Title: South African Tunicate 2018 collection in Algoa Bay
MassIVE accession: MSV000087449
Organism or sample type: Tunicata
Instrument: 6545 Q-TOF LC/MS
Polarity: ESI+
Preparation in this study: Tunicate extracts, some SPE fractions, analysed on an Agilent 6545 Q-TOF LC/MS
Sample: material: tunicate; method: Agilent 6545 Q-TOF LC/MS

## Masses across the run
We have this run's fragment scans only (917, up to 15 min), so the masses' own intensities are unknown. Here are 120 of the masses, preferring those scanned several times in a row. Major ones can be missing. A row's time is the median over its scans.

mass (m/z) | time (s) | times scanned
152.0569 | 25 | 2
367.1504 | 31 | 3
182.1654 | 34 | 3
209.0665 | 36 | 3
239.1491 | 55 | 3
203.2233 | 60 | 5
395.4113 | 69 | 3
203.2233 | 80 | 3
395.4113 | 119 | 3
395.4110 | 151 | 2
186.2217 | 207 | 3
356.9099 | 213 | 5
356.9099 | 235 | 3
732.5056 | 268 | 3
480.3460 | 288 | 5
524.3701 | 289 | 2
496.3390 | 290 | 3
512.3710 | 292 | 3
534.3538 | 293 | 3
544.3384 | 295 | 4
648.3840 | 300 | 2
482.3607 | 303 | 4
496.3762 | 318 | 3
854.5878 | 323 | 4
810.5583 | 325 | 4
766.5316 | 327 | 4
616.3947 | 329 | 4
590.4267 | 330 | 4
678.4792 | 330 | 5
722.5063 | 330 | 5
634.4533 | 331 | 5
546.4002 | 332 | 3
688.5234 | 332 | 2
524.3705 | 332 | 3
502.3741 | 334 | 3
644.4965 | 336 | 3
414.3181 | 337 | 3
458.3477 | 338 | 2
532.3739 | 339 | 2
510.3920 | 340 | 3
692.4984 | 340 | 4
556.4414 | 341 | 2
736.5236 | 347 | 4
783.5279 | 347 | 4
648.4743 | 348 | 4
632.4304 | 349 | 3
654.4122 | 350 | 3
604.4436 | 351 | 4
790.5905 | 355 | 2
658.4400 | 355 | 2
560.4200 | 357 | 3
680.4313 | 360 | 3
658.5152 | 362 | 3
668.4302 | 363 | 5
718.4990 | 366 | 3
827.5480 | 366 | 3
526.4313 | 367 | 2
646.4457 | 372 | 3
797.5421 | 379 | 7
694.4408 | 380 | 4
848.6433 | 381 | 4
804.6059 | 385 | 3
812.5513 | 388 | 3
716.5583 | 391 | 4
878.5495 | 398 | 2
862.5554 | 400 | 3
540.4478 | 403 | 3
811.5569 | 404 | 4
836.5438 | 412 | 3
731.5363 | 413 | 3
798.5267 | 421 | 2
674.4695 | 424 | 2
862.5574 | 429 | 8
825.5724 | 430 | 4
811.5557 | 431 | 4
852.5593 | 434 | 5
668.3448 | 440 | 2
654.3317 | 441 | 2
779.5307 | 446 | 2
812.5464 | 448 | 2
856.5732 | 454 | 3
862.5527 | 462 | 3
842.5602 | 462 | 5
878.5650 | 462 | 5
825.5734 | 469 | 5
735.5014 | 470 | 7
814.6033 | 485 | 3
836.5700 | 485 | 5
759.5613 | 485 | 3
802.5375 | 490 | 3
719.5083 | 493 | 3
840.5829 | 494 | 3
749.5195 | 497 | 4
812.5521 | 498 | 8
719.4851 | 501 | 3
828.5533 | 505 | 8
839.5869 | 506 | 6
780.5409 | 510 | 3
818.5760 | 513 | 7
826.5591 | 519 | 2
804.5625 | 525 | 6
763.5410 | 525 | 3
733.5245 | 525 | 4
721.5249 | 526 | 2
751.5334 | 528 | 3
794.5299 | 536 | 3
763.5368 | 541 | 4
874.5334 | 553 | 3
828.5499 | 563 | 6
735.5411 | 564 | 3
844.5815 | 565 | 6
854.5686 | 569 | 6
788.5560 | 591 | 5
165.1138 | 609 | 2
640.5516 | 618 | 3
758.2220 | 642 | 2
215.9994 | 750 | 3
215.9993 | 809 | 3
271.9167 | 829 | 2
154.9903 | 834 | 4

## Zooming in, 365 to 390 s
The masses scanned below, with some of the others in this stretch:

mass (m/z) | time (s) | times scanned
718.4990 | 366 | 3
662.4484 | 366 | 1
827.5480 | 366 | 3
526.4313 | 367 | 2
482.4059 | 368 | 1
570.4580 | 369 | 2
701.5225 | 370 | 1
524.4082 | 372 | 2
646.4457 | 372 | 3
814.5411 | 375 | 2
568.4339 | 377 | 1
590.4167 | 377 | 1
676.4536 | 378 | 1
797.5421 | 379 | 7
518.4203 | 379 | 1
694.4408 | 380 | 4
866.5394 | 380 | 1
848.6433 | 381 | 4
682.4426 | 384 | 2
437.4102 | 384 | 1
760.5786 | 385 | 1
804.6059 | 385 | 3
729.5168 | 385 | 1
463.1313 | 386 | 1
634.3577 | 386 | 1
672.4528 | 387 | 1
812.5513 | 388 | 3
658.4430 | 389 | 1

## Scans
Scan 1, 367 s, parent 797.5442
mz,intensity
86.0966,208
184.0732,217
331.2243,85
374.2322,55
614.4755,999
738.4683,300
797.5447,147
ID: Tentatively SM(d16:1/PGF1alpha), CCCCCCCCCCCC=CC(O)C(COP(=O)([O-])OCC[N+](C)(C)C)NC(=O)CCCCCCC1C(O)CC(O)C1C=CC(O)CCCCC or a related isomer (C41H79N2O9P, [M+Na]+).
Ranked candidates for C41H79N2O9P [M+Na]+: SM(d16:1/PGF1alpha), CCCCCCCCCCCC=CC(O)C(COP(=O)([O-])OCC[N+](C)(C)C)NC(=O)CCCCCCC1C(O)CC(O)C1C=CC(O)CCCCC 0.12; CCCCCCCCCCCCCCCC(O)C(COP(=O)([O-])OCC[N+](C)(C)C)NC(=O)CC=CCC1C(O)CC(O)C1C=CC(O)CCCCC 0.08; not listed 0.80
Fragment ions: 86.0966: C5H12N+; 738.4683: C38H70NNaO9P+ (loss of C3H9N); 797.5447: C41H79N2NaO9P+ precursor

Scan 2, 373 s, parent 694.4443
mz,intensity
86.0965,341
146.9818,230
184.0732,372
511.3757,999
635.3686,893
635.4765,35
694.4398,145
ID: Ion C36H66NNaO8P+, likely [M+Na]+ of C36H66NO8P; structure open.
Fragment ions: 86.0965: C5H12N+; 146.9818: C2H5NaO4P+; 635.3686: C33H57NaO8P+ (loss of C3H9N); 694.4398: C36H66NNaO8P+ precursor

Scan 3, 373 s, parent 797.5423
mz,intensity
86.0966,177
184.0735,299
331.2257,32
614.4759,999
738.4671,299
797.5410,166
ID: Tentatively SM(d16:1/PGF1alpha), CCCCCCCCCCCC=CC(O)C(COP(=O)([O-])OCC[N+](C)(C)C)NC(=O)CCCCCCC1C(O)CC(O)C1C=CC(O)CCCCC or a related isomer (C41H79N2O9P, [M+Na]+).
Ranked candidates for C41H79N2O9P [M+Na]+: SM(d16:1/PGF1alpha), CCCCCCCCCCCC=CC(O)C(COP(=O)([O-])OCC[N+](C)(C)C)NC(=O)CCCCCCC1C(O)CC(O)C1C=CC(O)CCCCC 0.12; CCCCCCCCCCCCCCCC(O)C(COP(=O)([O-])OCC[N+](C)(C)C)NC(=O)CC=CCC1C(O)CC(O)C1C=CC(O)CCCCC 0.08; not listed 0.80
Fragment ions: 86.0966: C5H12N+; 738.4671: C38H70NNaO9P+ (loss of C3H9N); 797.5410: C41H79N2NaO9P+ precursor

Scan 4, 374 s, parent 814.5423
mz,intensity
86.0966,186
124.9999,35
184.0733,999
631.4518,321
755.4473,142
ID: Tentative composition C45H78NNaO8P+.
Fragment ions: 86.0966: C5H12N+

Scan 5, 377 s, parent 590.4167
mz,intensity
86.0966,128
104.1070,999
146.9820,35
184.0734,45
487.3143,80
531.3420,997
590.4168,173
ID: Ion C29H62NNaO7P+, likely [M+Na]+ of C29H62NO7P; structure open. This scan alone may not settle the call.
Ranked candidates: CCCCCCCCCCCCCCCCCCC(COCC(O)COP(=O)([O-])OCC[N+](C)(C)C)OC as [M+Na]+ (in silico) 0.07; CCCCCCCCCCCCCCCCCCOCC(OC)C(COP(=O)(O)OCC[N+](C)(C)C)OC as [M+Na]+ 0.06; not listed 0.87
Fragment ions: 86.0966: C5H12N+; 104.1070: C5H14NO+; 487.3143: C24H49NaO6P+ (loss of C5H13NO); 531.3420: C26H53NaO7P+ (loss of C3H9N); 590.4168: C29H62NNaO7P+ precursor

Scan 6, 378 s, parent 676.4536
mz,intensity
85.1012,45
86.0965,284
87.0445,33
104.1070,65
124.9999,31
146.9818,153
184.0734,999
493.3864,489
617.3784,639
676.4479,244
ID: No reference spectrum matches. Formula candidates: C33H68NNaO9P+, score 0.48. Neutral losses: C3H9N to 617.3784. Small ions: 104.1070 C5H14NO+, 86.0965 C5H12N+.

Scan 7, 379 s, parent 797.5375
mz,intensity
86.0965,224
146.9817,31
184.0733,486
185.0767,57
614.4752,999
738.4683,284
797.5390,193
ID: Tentatively SM(d16:1/PGF1alpha), CCCCCCCCCCCC=CC(O)C(COP(=O)([O-])OCC[N+](C)(C)C)NC(=O)CCCCCCC1C(O)CC(O)C1C=CC(O)CCCCC or a related isomer (C41H79N2O9P, [M+Na]+).
Ranked candidates for C41H79N2O9P [M+Na]+: SM(d16:1/PGF1alpha), CCCCCCCCCCCC=CC(O)C(COP(=O)([O-])OCC[N+](C)(C)C)NC(=O)CCCCCCC1C(O)CC(O)C1C=CC(O)CCCCC 0.12; CCCCCCCCCCCCCCCC(O)C(COP(=O)([O-])OCC[N+](C)(C)C)NC(=O)CC=CCC1C(O)CC(O)C1C=CC(O)CCCCC 0.08; not listed 0.80
Fragment ions: 86.0965: C5H12N+; 738.4683: C38H70NNaO9P+ (loss of C3H9N); 797.5390: C41H79N2NaO9P+ precursor

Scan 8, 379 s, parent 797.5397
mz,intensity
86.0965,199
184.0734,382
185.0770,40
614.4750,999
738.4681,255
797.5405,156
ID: Tentatively SM(d16:1/PGF1alpha), CCCCCCCCCCCC=CC(O)C(COP(=O)([O-])OCC[N+](C)(C)C)NC(=O)CCCCCCC1C(O)CC(O)C1C=CC(O)CCCCC or a related isomer (C41H79N2O9P, [M+Na]+).
Ranked candidates for C41H79N2O9P [M+Na]+: SM(d16:1/PGF1alpha), CCCCCCCCCCCC=CC(O)C(COP(=O)([O-])OCC[N+](C)(C)C)NC(=O)CCCCCCC1C(O)CC(O)C1C=CC(O)CCCCC 0.12; CCCCCCCCCCCCCCCC(O)C(COP(=O)([O-])OCC[N+](C)(C)C)NC(=O)CC=CCC1C(O)CC(O)C1C=CC(O)CCCCC 0.08; not listed 0.80
Fragment ions: 86.0965: C5H12N+; 738.4681: C38H70NNaO9P+ (loss of C3H9N); 797.5405: C41H79N2NaO9P+ precursor

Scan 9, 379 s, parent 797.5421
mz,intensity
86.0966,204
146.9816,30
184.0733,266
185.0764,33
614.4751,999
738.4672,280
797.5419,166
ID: Tentatively SM(d16:1/PGF1alpha), CCCCCCCCCCCC=CC(O)C(COP(=O)([O-])OCC[N+](C)(C)C)NC(=O)CCCCCCC1C(O)CC(O)C1C=CC(O)CCCCC or a related isomer (C41H79N2O9P, [M+Na]+).
Ranked candidates for C41H79N2O9P [M+Na]+: SM(d16:1/PGF1alpha), CCCCCCCCCCCC=CC(O)C(COP(=O)([O-])OCC[N+](C)(C)C)NC(=O)CCCCCCC1C(O)CC(O)C1C=CC(O)CCCCC 0.12; CCCCCCCCCCCCCCCC(O)C(COP(=O)([O-])OCC[N+](C)(C)C)NC(=O)CC=CCC1C(O)CC(O)C1C=CC(O)CCCCC 0.08; not listed 0.80
Fragment ions: 86.0966: C5H12N+; 738.4672: C38H70NNaO9P+ (loss of C3H9N); 797.5419: C41H79N2NaO9P+ precursor

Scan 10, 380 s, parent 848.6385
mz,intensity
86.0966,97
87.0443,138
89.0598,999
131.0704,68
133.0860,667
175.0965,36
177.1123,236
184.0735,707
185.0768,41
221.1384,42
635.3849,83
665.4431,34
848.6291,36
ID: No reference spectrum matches. No formula scored well. Small ions: 133.0860 C6H13O3+, 131.0704 C6H11O3+, 89.0598 C4H9O2+, 87.0443 C4H7O2+, 86.0966 C5H12N+. Possible markers: 133.0860 (polyethylene glycol unit), 89.0598 (polyethylene glycol unit).

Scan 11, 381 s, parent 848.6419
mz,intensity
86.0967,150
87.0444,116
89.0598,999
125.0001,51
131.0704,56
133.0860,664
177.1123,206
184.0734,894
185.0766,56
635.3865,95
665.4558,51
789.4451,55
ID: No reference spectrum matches. No formula scored well. Small ions: 133.0860 C6H13O3+, 131.0704 C6H11O3+, 89.0598 C4H9O2+, 87.0444 C4H7O2+, 86.0967 C5H12N+. Possible markers: 133.0860 (polyethylene glycol unit), 89.0598 (polyethylene glycol unit).

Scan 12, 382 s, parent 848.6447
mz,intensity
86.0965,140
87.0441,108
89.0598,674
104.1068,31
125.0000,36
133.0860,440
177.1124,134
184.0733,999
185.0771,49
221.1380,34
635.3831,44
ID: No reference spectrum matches. No formula scored well. Small ions: 133.0860 C6H13O3+, 89.0598 C4H9O2+, 87.0441 C4H7O2+, 86.0965 C5H12N+. Possible markers: 133.0860 (polyethylene glycol unit), 89.0598 (polyethylene glycol unit).

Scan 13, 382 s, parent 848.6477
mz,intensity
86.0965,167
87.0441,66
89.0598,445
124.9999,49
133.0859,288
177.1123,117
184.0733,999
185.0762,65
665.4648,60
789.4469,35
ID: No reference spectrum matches. No formula scored well. Small ions: 89.0598 C4H9O2+, 87.0441 C4H7O2+, 86.0965 C5H12N+. Possible markers: 89.0598 (polyethylene glycol unit).

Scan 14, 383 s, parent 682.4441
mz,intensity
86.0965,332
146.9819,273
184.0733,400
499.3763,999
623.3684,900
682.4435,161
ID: Ion C35H66NNaO8P+, likely [M+Na]+ of C35H66NO8P; structure open.
Fragment ions: 86.0965: C5H12N+; 146.9819: C2H5NaO4P+; 623.3684: C32H57NaO8P+ (loss of C3H9N); 682.4435: C35H66NNaO8P+ precursor

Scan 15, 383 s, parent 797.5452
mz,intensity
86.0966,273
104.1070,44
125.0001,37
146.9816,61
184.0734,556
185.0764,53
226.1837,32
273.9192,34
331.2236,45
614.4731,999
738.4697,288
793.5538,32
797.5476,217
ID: Ion formula C41H79N2NaO9P+; adduct and structure open.
Fragment ions: 86.0966: C5H12N+; 104.1070: C5H14NO+; 146.9816: C2H5NaO4P+; 738.4697: C38H70NNaO9P+ (loss of C3H9N); 797.5476: C41H79N2NaO9P+ precursor

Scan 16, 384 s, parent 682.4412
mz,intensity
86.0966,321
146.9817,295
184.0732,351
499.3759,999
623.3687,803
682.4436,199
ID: Ion C35H66NNaO8P+, likely [M+Na]+ of C35H66NO8P; structure open.
Fragment ions: 86.0966: C5H12N+; 146.9817: C2H5NaO4P+; 623.3687: C32H57NaO8P+ (loss of C3H9N); 682.4436: C35H66NNaO8P+ precursor

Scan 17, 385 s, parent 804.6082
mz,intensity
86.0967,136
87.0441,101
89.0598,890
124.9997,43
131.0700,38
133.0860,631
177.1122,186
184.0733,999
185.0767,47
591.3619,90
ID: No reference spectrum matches. No formula scored well. Small ions: 133.0860 C6H13O3+, 89.0598 C4H9O2+, 87.0441 C4H7O2+, 86.0967 C5H12N+. Possible markers: 133.0860 (polyethylene glycol unit), 89.0598 (polyethylene glycol unit).

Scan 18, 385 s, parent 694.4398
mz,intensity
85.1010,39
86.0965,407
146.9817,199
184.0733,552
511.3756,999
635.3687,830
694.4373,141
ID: Ion C36H66NNaO8P+, likely [M+Na]+ of C36H66NO8P; structure open. Class: Glycerophospholipids.
Fragment ions: 86.0965: C5H12N+; 146.9817: C2H5NaO4P+; 635.3687: C33H57NaO8P+ (loss of C3H9N); 694.4373: C36H66NNaO8P+ precursor

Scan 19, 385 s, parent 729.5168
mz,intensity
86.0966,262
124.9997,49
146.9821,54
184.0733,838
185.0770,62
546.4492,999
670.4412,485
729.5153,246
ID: Tentative composition C39H74N2O8P+.
Fragment ions: 86.0966: C5H12N+; 124.9997: C2H6O4P+; 670.4412: C36H65NO8P+ (loss of C3H9N); 729.5153: C39H74N2O8P+ precursor

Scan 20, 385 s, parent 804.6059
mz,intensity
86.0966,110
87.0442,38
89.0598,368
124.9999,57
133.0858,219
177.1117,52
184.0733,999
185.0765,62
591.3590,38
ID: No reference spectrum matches. No formula scored well. Small ions: 89.0598 C4H9O2+, 86.0966 C5H12N+. Possible markers: 89.0598 (polyethylene glycol unit).

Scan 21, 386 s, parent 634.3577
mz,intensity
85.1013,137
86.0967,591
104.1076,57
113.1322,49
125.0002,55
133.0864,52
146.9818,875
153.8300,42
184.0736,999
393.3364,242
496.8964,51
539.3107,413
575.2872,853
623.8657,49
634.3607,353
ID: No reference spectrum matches. No formula scored well. Small ions: 133.0864 C6H13O3+, 104.1076 C5H14NO+, 86.0967 C5H12N+, 85.1013 C6H13+.

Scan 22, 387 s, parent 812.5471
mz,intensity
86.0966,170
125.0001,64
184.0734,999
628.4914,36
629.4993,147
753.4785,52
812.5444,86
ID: Ion formula C44H79NO10P+; adduct and structure open. Class: Glycerophospholipids.
Fragment ions: 86.0966: C5H12N+; 125.0001: C2H6O4P+; 812.5444: C44H79NO10P+ precursor

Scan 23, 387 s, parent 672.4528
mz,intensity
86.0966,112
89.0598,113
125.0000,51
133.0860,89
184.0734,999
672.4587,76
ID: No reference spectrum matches. No formula scored well. Small ions: 133.0860 C6H13O3+, 89.0598 C4H9O2+, 86.0966 C5H12N+.

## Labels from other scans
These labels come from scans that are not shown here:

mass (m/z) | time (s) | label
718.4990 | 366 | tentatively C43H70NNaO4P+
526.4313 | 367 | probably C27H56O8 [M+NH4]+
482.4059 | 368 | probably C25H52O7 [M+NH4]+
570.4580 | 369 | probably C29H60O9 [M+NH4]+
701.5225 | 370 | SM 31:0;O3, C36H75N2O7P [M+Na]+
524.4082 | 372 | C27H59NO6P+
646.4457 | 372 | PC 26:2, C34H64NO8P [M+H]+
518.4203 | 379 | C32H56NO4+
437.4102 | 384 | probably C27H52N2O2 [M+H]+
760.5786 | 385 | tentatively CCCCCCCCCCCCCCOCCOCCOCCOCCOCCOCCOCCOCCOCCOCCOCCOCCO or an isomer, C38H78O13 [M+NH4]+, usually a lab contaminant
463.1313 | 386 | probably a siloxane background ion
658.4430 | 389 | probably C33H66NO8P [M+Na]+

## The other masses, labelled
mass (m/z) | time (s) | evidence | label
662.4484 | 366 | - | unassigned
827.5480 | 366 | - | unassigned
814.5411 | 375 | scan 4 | tentatively C45H78NNaO8P+
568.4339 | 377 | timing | probably [M+H]+ of the molecule that gives 590.4167 (C29H62NO7P)
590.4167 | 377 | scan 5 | probably C29H62NO7P [M+Na]+
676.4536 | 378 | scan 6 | unassigned
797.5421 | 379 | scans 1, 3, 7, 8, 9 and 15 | tentatively SM(d16:1/PGF1alpha) or an isomer, C41H79N2O9P [M+Na]+
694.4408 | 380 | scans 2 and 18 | probably C36H66NO8P [M+Na]+
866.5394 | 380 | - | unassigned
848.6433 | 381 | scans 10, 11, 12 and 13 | unassigned
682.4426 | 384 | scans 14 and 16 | probably C35H66NO8P [M+Na]+
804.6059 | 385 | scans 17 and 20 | unassigned
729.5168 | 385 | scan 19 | tentatively C39H74N2O8P+
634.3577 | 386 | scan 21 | unassigned
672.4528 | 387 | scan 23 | unassigned
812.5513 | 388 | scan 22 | C44H79NO10P+

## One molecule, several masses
- At 377 s, 2 masses probably come from one molecule, C29H62NO7P: 590.4167 [M+Na]+ and 568.4339 [M+H]+.